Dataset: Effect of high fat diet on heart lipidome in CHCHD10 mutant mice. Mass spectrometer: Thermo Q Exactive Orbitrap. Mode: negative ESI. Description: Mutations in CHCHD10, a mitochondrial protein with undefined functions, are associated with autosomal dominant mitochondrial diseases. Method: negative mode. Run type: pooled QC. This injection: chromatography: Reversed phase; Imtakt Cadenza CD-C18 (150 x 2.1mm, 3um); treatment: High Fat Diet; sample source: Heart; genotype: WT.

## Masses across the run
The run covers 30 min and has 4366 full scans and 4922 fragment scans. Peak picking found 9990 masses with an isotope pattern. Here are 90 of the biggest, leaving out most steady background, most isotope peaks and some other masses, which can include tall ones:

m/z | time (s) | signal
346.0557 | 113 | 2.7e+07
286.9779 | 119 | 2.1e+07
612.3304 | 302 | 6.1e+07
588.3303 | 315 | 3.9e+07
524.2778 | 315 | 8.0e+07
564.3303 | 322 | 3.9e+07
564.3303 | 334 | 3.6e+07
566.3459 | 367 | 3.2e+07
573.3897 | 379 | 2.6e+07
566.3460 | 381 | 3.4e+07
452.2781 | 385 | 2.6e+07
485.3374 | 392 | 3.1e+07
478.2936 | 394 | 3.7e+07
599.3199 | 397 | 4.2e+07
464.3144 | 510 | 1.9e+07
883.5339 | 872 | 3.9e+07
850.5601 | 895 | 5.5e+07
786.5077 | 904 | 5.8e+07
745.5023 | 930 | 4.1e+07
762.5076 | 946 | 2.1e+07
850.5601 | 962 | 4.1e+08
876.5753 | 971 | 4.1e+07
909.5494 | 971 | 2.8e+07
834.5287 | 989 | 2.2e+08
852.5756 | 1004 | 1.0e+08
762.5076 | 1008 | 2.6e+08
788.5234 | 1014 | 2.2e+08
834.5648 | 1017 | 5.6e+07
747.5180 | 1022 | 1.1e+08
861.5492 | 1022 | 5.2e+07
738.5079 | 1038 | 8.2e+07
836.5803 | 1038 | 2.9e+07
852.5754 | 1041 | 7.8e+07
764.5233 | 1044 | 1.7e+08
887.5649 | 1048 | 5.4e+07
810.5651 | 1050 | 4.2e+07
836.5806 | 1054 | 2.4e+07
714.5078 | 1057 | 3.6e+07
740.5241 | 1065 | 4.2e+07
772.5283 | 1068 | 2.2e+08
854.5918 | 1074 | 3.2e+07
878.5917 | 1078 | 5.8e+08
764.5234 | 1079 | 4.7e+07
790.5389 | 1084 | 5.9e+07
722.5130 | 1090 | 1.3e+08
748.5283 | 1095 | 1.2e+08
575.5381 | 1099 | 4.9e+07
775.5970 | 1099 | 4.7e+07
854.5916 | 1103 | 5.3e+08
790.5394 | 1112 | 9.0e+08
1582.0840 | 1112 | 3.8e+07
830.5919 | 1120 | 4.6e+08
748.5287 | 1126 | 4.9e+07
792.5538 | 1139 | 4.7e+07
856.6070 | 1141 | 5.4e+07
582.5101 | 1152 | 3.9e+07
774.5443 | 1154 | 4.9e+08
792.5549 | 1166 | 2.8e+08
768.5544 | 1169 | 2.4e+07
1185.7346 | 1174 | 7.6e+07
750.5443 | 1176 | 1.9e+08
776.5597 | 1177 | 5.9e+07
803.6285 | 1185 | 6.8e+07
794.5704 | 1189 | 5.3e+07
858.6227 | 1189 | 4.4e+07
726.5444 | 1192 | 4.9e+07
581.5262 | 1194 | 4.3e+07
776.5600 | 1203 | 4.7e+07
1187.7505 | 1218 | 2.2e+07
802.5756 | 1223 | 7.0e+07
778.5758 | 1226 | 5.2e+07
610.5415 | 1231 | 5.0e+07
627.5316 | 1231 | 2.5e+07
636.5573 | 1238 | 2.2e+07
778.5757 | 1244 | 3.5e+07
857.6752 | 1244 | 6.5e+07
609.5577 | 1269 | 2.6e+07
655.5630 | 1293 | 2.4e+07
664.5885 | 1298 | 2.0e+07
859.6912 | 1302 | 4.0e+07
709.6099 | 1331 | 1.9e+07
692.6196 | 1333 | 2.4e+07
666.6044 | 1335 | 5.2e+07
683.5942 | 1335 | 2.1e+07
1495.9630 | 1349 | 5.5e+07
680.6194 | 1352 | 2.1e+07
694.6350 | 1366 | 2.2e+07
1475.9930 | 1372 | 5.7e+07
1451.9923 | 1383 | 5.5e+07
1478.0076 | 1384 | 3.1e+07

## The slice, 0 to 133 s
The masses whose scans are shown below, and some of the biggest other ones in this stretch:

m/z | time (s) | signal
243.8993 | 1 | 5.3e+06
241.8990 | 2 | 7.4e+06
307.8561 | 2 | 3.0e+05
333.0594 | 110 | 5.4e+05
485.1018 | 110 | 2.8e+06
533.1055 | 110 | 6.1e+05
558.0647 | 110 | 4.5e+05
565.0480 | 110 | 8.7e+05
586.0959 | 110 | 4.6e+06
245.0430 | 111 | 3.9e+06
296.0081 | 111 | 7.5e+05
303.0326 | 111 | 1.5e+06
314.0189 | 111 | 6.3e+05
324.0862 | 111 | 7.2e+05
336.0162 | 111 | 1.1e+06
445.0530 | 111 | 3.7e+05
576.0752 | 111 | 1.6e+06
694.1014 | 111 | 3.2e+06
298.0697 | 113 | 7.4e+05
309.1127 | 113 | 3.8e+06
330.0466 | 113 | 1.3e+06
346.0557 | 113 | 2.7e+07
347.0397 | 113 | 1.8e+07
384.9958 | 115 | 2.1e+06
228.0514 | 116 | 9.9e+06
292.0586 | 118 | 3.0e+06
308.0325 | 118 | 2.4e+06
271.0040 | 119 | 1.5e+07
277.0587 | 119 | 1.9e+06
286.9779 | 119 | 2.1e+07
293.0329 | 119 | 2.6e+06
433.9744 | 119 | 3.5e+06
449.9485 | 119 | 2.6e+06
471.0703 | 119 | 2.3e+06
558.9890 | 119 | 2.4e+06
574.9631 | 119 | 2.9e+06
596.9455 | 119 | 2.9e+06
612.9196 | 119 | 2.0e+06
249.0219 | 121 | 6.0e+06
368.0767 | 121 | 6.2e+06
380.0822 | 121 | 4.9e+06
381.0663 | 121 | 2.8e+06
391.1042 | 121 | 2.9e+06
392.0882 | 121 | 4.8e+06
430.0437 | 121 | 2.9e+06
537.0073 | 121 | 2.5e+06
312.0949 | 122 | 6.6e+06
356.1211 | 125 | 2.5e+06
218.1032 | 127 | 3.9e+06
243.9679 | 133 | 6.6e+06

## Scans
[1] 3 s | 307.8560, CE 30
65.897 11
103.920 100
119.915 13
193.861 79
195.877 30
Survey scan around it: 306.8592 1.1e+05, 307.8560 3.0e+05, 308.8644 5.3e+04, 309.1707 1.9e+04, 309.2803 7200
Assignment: Reads as inorganic or metal-containing ion.

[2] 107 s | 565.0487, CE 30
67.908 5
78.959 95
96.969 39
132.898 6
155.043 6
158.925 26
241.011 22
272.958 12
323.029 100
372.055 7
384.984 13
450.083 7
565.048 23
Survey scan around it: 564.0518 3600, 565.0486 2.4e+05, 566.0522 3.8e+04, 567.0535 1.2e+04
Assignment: Uridine diphosphate glucose, C15H24N2O17P2, [M-H]-, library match (level 2). SMILES O=c1ccn(C2OC(COP(=O)(O)OP(=O)(O)OC3OC(CO)C(O)C(O)C3O)C(O)C2O)c(=O)[nH]1 A positional isomer or stereoisomer could give the same spectrum. Class: Nucleosides, nucleotides, and analogues / Pyrimidine nucleotides.
Peak assignments: m/z 565.048 precursor; m/z 384.984 C9H11N2O11P2-; m/z 323.029 C9H12N2O9P-; m/z 241.011 C6H10O8P-; m/z 96.969 H2O4P-; m/z 78.959 O3P-

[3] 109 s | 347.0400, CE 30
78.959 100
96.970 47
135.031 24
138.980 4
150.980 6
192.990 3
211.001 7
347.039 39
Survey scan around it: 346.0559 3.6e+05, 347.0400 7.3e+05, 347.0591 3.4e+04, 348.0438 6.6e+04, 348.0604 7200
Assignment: C10H13N4O8P, seen as [M-H]-. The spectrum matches Inosine-5'-monophosphate, O=c1[nH]cnc2c1ncn2C1OC(COP(=O)(O)O)C(O)C1O (MSI level 2). (Nucleosides, nucleotides, and analogues > Purine nucleotides).
Peak assignments: m/z 347.039 precursor; m/z 211.001 C5H8O7P- from *C1OC(COP(=O)(O)O)C(O)C1O; m/z 192.990 C5H6O6P-; m/z 150.980 C3H4O5P-; m/z 138.980 C2H4O5P-; m/z 135.031 C5H3N4O- from *n1cnc2c(=O)[nH]cnc21; m/z 96.970 H2O4P- dihydrogen phosphate; m/z 78.959 O3P- metaphosphate

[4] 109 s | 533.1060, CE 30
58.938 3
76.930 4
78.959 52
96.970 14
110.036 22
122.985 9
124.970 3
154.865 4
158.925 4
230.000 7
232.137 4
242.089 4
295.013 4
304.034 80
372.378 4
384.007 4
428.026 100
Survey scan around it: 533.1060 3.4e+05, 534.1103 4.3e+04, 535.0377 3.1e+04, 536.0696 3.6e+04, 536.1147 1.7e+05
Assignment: Tentative: Citicoline (C14H26N4O11P2, [M+HCOO]-), C[N+](C)(C)CCOP(=O)(O)OP(=O)([O-])OCC1OC(n2ccc(=N)nc2O)C(O)C1O, or a close isomer. Class: Pyrimidine nucleotides.
Peak assignments: m/z 428.026 C11H16N3O11P2-; m/z 304.034 C9H11N3O7P-; m/z 122.985 C2H4O4P-; m/z 110.036 C4H4N3O-; m/z 96.970 H2O4P-; m/z 78.959 O3P-

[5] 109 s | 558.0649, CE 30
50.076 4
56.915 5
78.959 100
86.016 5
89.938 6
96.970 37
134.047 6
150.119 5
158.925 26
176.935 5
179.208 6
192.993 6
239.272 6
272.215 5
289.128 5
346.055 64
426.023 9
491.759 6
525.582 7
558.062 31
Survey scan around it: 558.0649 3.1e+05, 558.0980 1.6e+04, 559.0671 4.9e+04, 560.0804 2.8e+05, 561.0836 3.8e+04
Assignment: Formula C15H23N5O14P2, ion [M-H]-. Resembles Adenosine 5'-diphosphoribose (Nc1ncnc2c1ncn2C1OC(COP(=O)(O)OP(=O)(O)OCC2OC(O)C(O)C2O)C(O)C1O) but not peak for peak; possibly an isomer. Ambiguous: Nc1ncnc2c1ncn2C1OC(COP(=O)(O)OP(=O)(O)OCC(O)C(O)C(O)C=O)C(O)C1O fits too. Class: Nucleosides, nucleotides, and analogues / Purine nucleotides.
Peak assignments: m/z 558.062 precursor; m/z 134.047 C5H4N5-; m/z 96.970 H2O4P-; m/z 78.959 O3P-

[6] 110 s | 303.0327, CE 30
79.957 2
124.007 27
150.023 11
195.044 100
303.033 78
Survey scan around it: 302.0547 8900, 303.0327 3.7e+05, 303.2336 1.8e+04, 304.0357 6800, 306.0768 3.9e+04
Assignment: Likely formula C7H16N2O7S2 ([M-H]-, ion C7H15N2O7S2-). Likely class: Carboxylic acids and derivatives.
Ranked candidates for C7H16N2O7S2 [M-H]-: CC(NCCS(=O)(=O)O)C(=O)NCCS(=O)(=O)O (in silico) 14%; CN(CCS(=O)(=O)O)CC(=O)NCCS(=O)(=O)O (in silico) 3%; none of these 83%
Peak assignments: m/z 303.033 precursor; m/z 195.044 C5H11N2O4S-; m/z 150.023 C4H8NO3S-; m/z 124.007 C2H6NO3S-

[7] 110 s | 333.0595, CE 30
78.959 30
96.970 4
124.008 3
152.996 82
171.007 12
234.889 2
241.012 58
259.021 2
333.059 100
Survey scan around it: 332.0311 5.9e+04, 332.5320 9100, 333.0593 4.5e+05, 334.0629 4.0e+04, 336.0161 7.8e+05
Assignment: Likely formula C9H19O11P ([M-H]-, ion C9H18O11P-). Likely class: Glycerophospholipids.
Ranked candidates for C9H19O11P [M-H]-: Glycerylphosphoinositol, O=P(O)(OCC(O)CO)OC1C(O)C(O)C(O)C(O)C1O 49%; O=P(O)(OCC(O)CO)OC1OC(CO)C(O)C(O)C1O 7%; O=P(O)(OC(CO)CO)OC1C(O)C(O)C(O)C(O)C1O (in silico) 3%; none of these 41%
Peak assignments: m/z 333.059 precursor; m/z 241.012 C6H10O8P-; m/z 171.007 C3H8O6P-; m/z 152.996 C3H6O5P-; m/z 96.970 H2O4P-; m/z 78.959 O3P-

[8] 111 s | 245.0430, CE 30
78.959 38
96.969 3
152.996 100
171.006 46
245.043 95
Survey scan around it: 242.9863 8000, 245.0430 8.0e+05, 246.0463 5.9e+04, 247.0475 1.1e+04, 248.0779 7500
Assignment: The ion is C6H14O8P-.
Peak assignments: m/z 245.043 precursor; m/z 171.006 C3H8O6P-; m/z 152.996 C3H6O5P-; m/z 78.959 O3P-

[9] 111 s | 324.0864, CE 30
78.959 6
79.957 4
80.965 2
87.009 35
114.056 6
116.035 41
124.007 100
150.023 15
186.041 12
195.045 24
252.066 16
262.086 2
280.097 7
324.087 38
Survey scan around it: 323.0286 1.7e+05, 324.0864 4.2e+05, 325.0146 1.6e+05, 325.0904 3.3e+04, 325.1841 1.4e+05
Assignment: Mass differences fit C5H7NO3 to 195.045. Tentative formulas, best first: C10H18N3O7S-, score 0.71. The first would be C10H19N3O7S as [M-H]-. If C10H18N3O7S-: fragment formulas: 280.097 C9H18N3O5S-, 252.066 C7H14N3O5S-, 195.045 C5H11N2O4S-, 186.041 C7H8NO5-, 150.023 C4H8NO3S-, 124.007 C2H6NO3S-, 116.035 C4H6NO3-, 114.056 C5H8NO2-, 87.009 C3H3O3-. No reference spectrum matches.

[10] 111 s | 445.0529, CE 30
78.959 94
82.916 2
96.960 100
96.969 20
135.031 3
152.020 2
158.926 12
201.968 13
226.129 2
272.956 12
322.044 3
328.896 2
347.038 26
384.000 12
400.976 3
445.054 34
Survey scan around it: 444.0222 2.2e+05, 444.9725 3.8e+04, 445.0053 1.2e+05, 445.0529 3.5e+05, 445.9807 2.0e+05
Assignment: The ion is C11H19N4O11P2-. Likely class: Pyrimidine nucleotides.
Peak assignments: m/z 445.054 precursor; m/z 384.000 C9H12N3O10P2-; m/z 272.956 C5H7O9P2-; m/z 201.968 C2H6NO6P2-; m/z 96.969 H2O4P-; m/z 78.959 O3P-

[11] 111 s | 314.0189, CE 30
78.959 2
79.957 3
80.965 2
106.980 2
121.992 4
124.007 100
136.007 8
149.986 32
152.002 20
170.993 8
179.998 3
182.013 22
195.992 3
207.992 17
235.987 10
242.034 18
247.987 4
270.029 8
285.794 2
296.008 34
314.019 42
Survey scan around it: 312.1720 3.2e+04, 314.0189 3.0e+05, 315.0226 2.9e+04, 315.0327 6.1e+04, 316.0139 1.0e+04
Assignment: Ion formula probably C8H12NO10S-. This ion alone may not settle the call.
Peak assignments: m/z 314.019 precursor; m/z 296.008 C8H10NO9S-; m/z 270.029 C7H12NO8S-; m/z 242.034 C6H12NO7S-; m/z 235.987 C6H6NO7S-; m/z 207.992 C5H6NO6S-; m/z 182.013 C4H8NO5S-; m/z 152.002 C3H6NO4S-; m/z 149.986 C3H4NO4S-; m/z 136.007 C3H6NO3S-; m/z 124.007 C2H6NO3S-

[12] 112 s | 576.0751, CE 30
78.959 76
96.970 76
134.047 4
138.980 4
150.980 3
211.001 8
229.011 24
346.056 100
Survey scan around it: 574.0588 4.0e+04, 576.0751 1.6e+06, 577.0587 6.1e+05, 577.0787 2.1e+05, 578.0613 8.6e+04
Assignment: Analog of Adp-glucose (Nc1ncnc2c1ncn2C1OC(COP(=O)(O)OP(=O)(O)OC2OC(CO)C(O)C(O)C2O)C(O)C1O); mass difference -12.0000, -C. Formula C15H25N5O15P2, [M-H]-. Treat the relationship as a lead only.
Peak assignments: m/z 346.056 C10H13N5O7P-; m/z 229.011 C5H10O8P-; m/z 211.001 C5H8O7P-; m/z 150.980 C3H4O5P-; m/z 138.980 C2H4O5P-; m/z 134.047 C5H4N5-; m/z 96.970 H2O4P-; m/z 78.959 O3P-

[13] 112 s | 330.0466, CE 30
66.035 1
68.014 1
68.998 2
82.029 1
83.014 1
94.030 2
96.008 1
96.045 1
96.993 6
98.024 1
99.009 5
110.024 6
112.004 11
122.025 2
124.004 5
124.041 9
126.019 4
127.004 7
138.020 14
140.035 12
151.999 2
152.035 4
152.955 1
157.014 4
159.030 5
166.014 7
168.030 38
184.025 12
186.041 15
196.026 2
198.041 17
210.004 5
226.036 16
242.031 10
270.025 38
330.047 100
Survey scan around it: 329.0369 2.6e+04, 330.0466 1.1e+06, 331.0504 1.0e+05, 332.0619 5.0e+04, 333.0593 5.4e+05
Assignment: Precursor ion composition C12H12NO10-; no structure assigned.
Peak assignments: m/z 330.047 precursor; m/z 270.025 C10H8NO8-; m/z 242.031 C9H8NO7-; m/z 226.036 C9H8NO6-; m/z 198.041 C8H8NO5-; m/z 196.026 C8H6NO5-; m/z 186.041 C7H8NO5-; m/z 184.025 C7H6NO5-; m/z 168.030 C7H6NO4-; m/z 166.014 C7H4NO4-; m/z 159.030 C6H7O5-; m/z 157.014 C6H5O5-; m/z 152.035 C7H6NO3-; m/z 140.035 C6H6NO3-; m/z 138.020 C6H4NO3-; m/z 127.004 C5H3O4-; m/z 126.019 C5H4NO3-; m/z 124.041 C6H6NO2-; m/z 122.025 C6H4NO2-; m/z 112.004 C4H2NO3-; m/z 110.024 C5H4NO2-; m/z 99.009 C4H3O3-; m/z 96.993 C4HO3-; m/z 94.030 C5H4NO-; m/z 68.998 C3HO2-

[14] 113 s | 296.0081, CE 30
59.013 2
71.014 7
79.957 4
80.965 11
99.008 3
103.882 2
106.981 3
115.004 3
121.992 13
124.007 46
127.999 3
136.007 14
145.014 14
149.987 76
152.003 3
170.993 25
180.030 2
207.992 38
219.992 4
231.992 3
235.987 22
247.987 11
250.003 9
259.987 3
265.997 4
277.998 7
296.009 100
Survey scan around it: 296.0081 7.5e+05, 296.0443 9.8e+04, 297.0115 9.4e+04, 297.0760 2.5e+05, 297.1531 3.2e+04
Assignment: Appears at about the same time as scan 11, whose fragments include this mass, so it may be a piece formed before the scan. Without that clue: The ion is C8H10NO9S-.
Peak assignments: m/z 296.009 precursor; m/z 277.998 C8H8NO8S-; m/z 265.997 C7H8NO8S-; m/z 250.003 C7H8NO7S-; m/z 247.987 C7H6NO7S-; m/z 235.987 C6H6NO7S-; m/z 219.992 C6H6NO6S-; m/z 207.992 C5H6NO6S-; m/z 149.987 C3H4NO4S-; m/z 145.014 C5H5O5-; m/z 136.007 C3H6NO3S-; m/z 127.999 C4H2NO4-; m/z 124.007 C2H6NO3S-; m/z 121.992 C2H4NO3S-; m/z 115.004 C4H3O4-; m/z 106.981 C2H3O3S-; m/z 99.008 C4H3O3-; m/z 80.965 HO3S-; m/z 71.014 C3H3O2-

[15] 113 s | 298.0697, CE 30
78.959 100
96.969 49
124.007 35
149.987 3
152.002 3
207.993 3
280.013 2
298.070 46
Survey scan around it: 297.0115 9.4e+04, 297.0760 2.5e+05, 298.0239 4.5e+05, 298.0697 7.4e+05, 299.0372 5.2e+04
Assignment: Likely formula C9H18NO8P ([M-H]-, ion C9H17NO8P-).
Ranked candidates for C9H18NO8P [M-H]-: O=C(O)C1CCCN1CC(O)C(O)COP(=O)(O)O 33%; Phosphopantothenic acid, CC(C)(COP(=O)(O)O)C(O)C(=O)NCCC(=O)O 20%; none of these 47%
Peak assignments: m/z 298.070 precursor; m/z 96.969 H2O4P-; m/z 78.959 O3P-

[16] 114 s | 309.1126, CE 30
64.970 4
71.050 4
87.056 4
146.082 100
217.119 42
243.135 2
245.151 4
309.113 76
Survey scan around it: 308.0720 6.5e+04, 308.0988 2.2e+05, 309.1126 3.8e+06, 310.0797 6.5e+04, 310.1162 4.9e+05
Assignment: Likely formula C11H22N2O6S ([M-H]-, ion C11H21N2O6S-). Likely class: Carboxylic acids and derivatives.
Ranked candidates for C11H22N2O6S [M-H]-: CC(C)(CO)C(O)C(=O)NCCC(=O)NCCS(=O)O (in silico) 23%; none of these 77%
Peak assignments: m/z 309.113 precursor; m/z 217.119 C9H17N2O4-; m/z 146.082 C6H12NO3-; m/z 71.050 C4H7O-

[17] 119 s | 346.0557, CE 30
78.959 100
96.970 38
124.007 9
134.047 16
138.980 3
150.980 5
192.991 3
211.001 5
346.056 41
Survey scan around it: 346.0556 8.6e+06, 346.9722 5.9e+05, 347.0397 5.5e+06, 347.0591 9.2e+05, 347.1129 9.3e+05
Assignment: The ion is C10H13N5O7P-. Likely class: Purine nucleotides.
Peak assignments: m/z 346.056 precursor; m/z 211.001 C5H8O7P-; m/z 150.980 C3H4O5P-; m/z 134.047 C5H4N5-; m/z 96.970 H2O4P-; m/z 78.959 O3P-

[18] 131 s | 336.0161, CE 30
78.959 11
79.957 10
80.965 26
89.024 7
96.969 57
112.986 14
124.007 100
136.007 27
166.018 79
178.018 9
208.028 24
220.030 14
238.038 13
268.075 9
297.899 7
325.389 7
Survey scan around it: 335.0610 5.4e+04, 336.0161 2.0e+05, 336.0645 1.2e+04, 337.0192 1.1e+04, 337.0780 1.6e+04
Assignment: Likely formula C7H16NO10PS ([M-H]-, ion C7H15NO10PS-). Likely class: Organic phosphoric acids and derivatives.
Ranked candidates for C7H16NO10PS [M-H]-: O=C(COP(=O)(O)O)C(O)C(O)CNCCS(=O)(=O)O (in silico) 11%; none of these 89%
Peak assignments: m/z 238.038 C7H12NO6S-; m/z 208.028 C6H10NO5S-; m/z 178.018 C5H8NO4S-; m/z 166.018 C4H8NO4S-; m/z 136.007 C3H6NO3S-; m/z 124.007 C2H6NO3S-; m/z 96.969 H2O4P-; m/z 89.024 C3H5O3-; m/z 80.965 HO3S-; m/z 78.959 O3P-

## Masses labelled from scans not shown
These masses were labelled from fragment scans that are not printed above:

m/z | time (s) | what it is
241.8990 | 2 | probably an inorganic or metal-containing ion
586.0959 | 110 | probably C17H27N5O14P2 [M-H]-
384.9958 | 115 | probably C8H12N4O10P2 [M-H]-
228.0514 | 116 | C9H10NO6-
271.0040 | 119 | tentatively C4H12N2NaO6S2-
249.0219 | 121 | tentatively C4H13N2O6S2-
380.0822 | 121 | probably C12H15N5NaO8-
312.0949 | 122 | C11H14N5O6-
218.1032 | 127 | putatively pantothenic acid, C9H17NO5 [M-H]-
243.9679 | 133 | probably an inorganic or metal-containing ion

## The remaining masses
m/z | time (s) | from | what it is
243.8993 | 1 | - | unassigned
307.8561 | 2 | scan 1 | probably an inorganic or metal-containing ion
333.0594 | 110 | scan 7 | probably C9H19O11P [M-H]-
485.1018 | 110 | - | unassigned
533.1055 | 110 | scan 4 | tentatively Citicoline or an isomer, C14H26N4O11P2 [M+HCOO]-
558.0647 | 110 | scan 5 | tentatively Adenosine 5'-diphosphoribose or an isomer, C15H23N5O14P2 [M-H]-
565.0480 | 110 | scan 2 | putatively Uridine diphosphate glucose or an isomer, C15H24N2O17P2 [M-H]-
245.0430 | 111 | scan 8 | C6H14O8P-
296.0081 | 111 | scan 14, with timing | C8H10NO9S-, probably an in-source fragment of the molecule that gives 314.0189 (tentatively C8H12NO10S-)
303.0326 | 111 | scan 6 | probably C7H16N2O7S2 [M-H]-
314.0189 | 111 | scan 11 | tentatively C8H12NO10S-
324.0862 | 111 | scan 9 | unassigned
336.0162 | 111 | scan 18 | probably C7H16NO10PS [M-H]-
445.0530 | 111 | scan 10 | C11H19N4O11P2-
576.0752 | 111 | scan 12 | probably C15H25N5O15P2 [M-H]-
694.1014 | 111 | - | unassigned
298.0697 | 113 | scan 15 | probably C9H18NO8P [M-H]-
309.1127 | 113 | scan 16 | probably C11H22N2O6S [M-H]-
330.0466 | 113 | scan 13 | C12H12NO10-
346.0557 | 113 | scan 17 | C10H13N5O7P-
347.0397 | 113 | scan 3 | putatively Inosine-5'-monophosphate, C10H13N4O8P [M-H]-
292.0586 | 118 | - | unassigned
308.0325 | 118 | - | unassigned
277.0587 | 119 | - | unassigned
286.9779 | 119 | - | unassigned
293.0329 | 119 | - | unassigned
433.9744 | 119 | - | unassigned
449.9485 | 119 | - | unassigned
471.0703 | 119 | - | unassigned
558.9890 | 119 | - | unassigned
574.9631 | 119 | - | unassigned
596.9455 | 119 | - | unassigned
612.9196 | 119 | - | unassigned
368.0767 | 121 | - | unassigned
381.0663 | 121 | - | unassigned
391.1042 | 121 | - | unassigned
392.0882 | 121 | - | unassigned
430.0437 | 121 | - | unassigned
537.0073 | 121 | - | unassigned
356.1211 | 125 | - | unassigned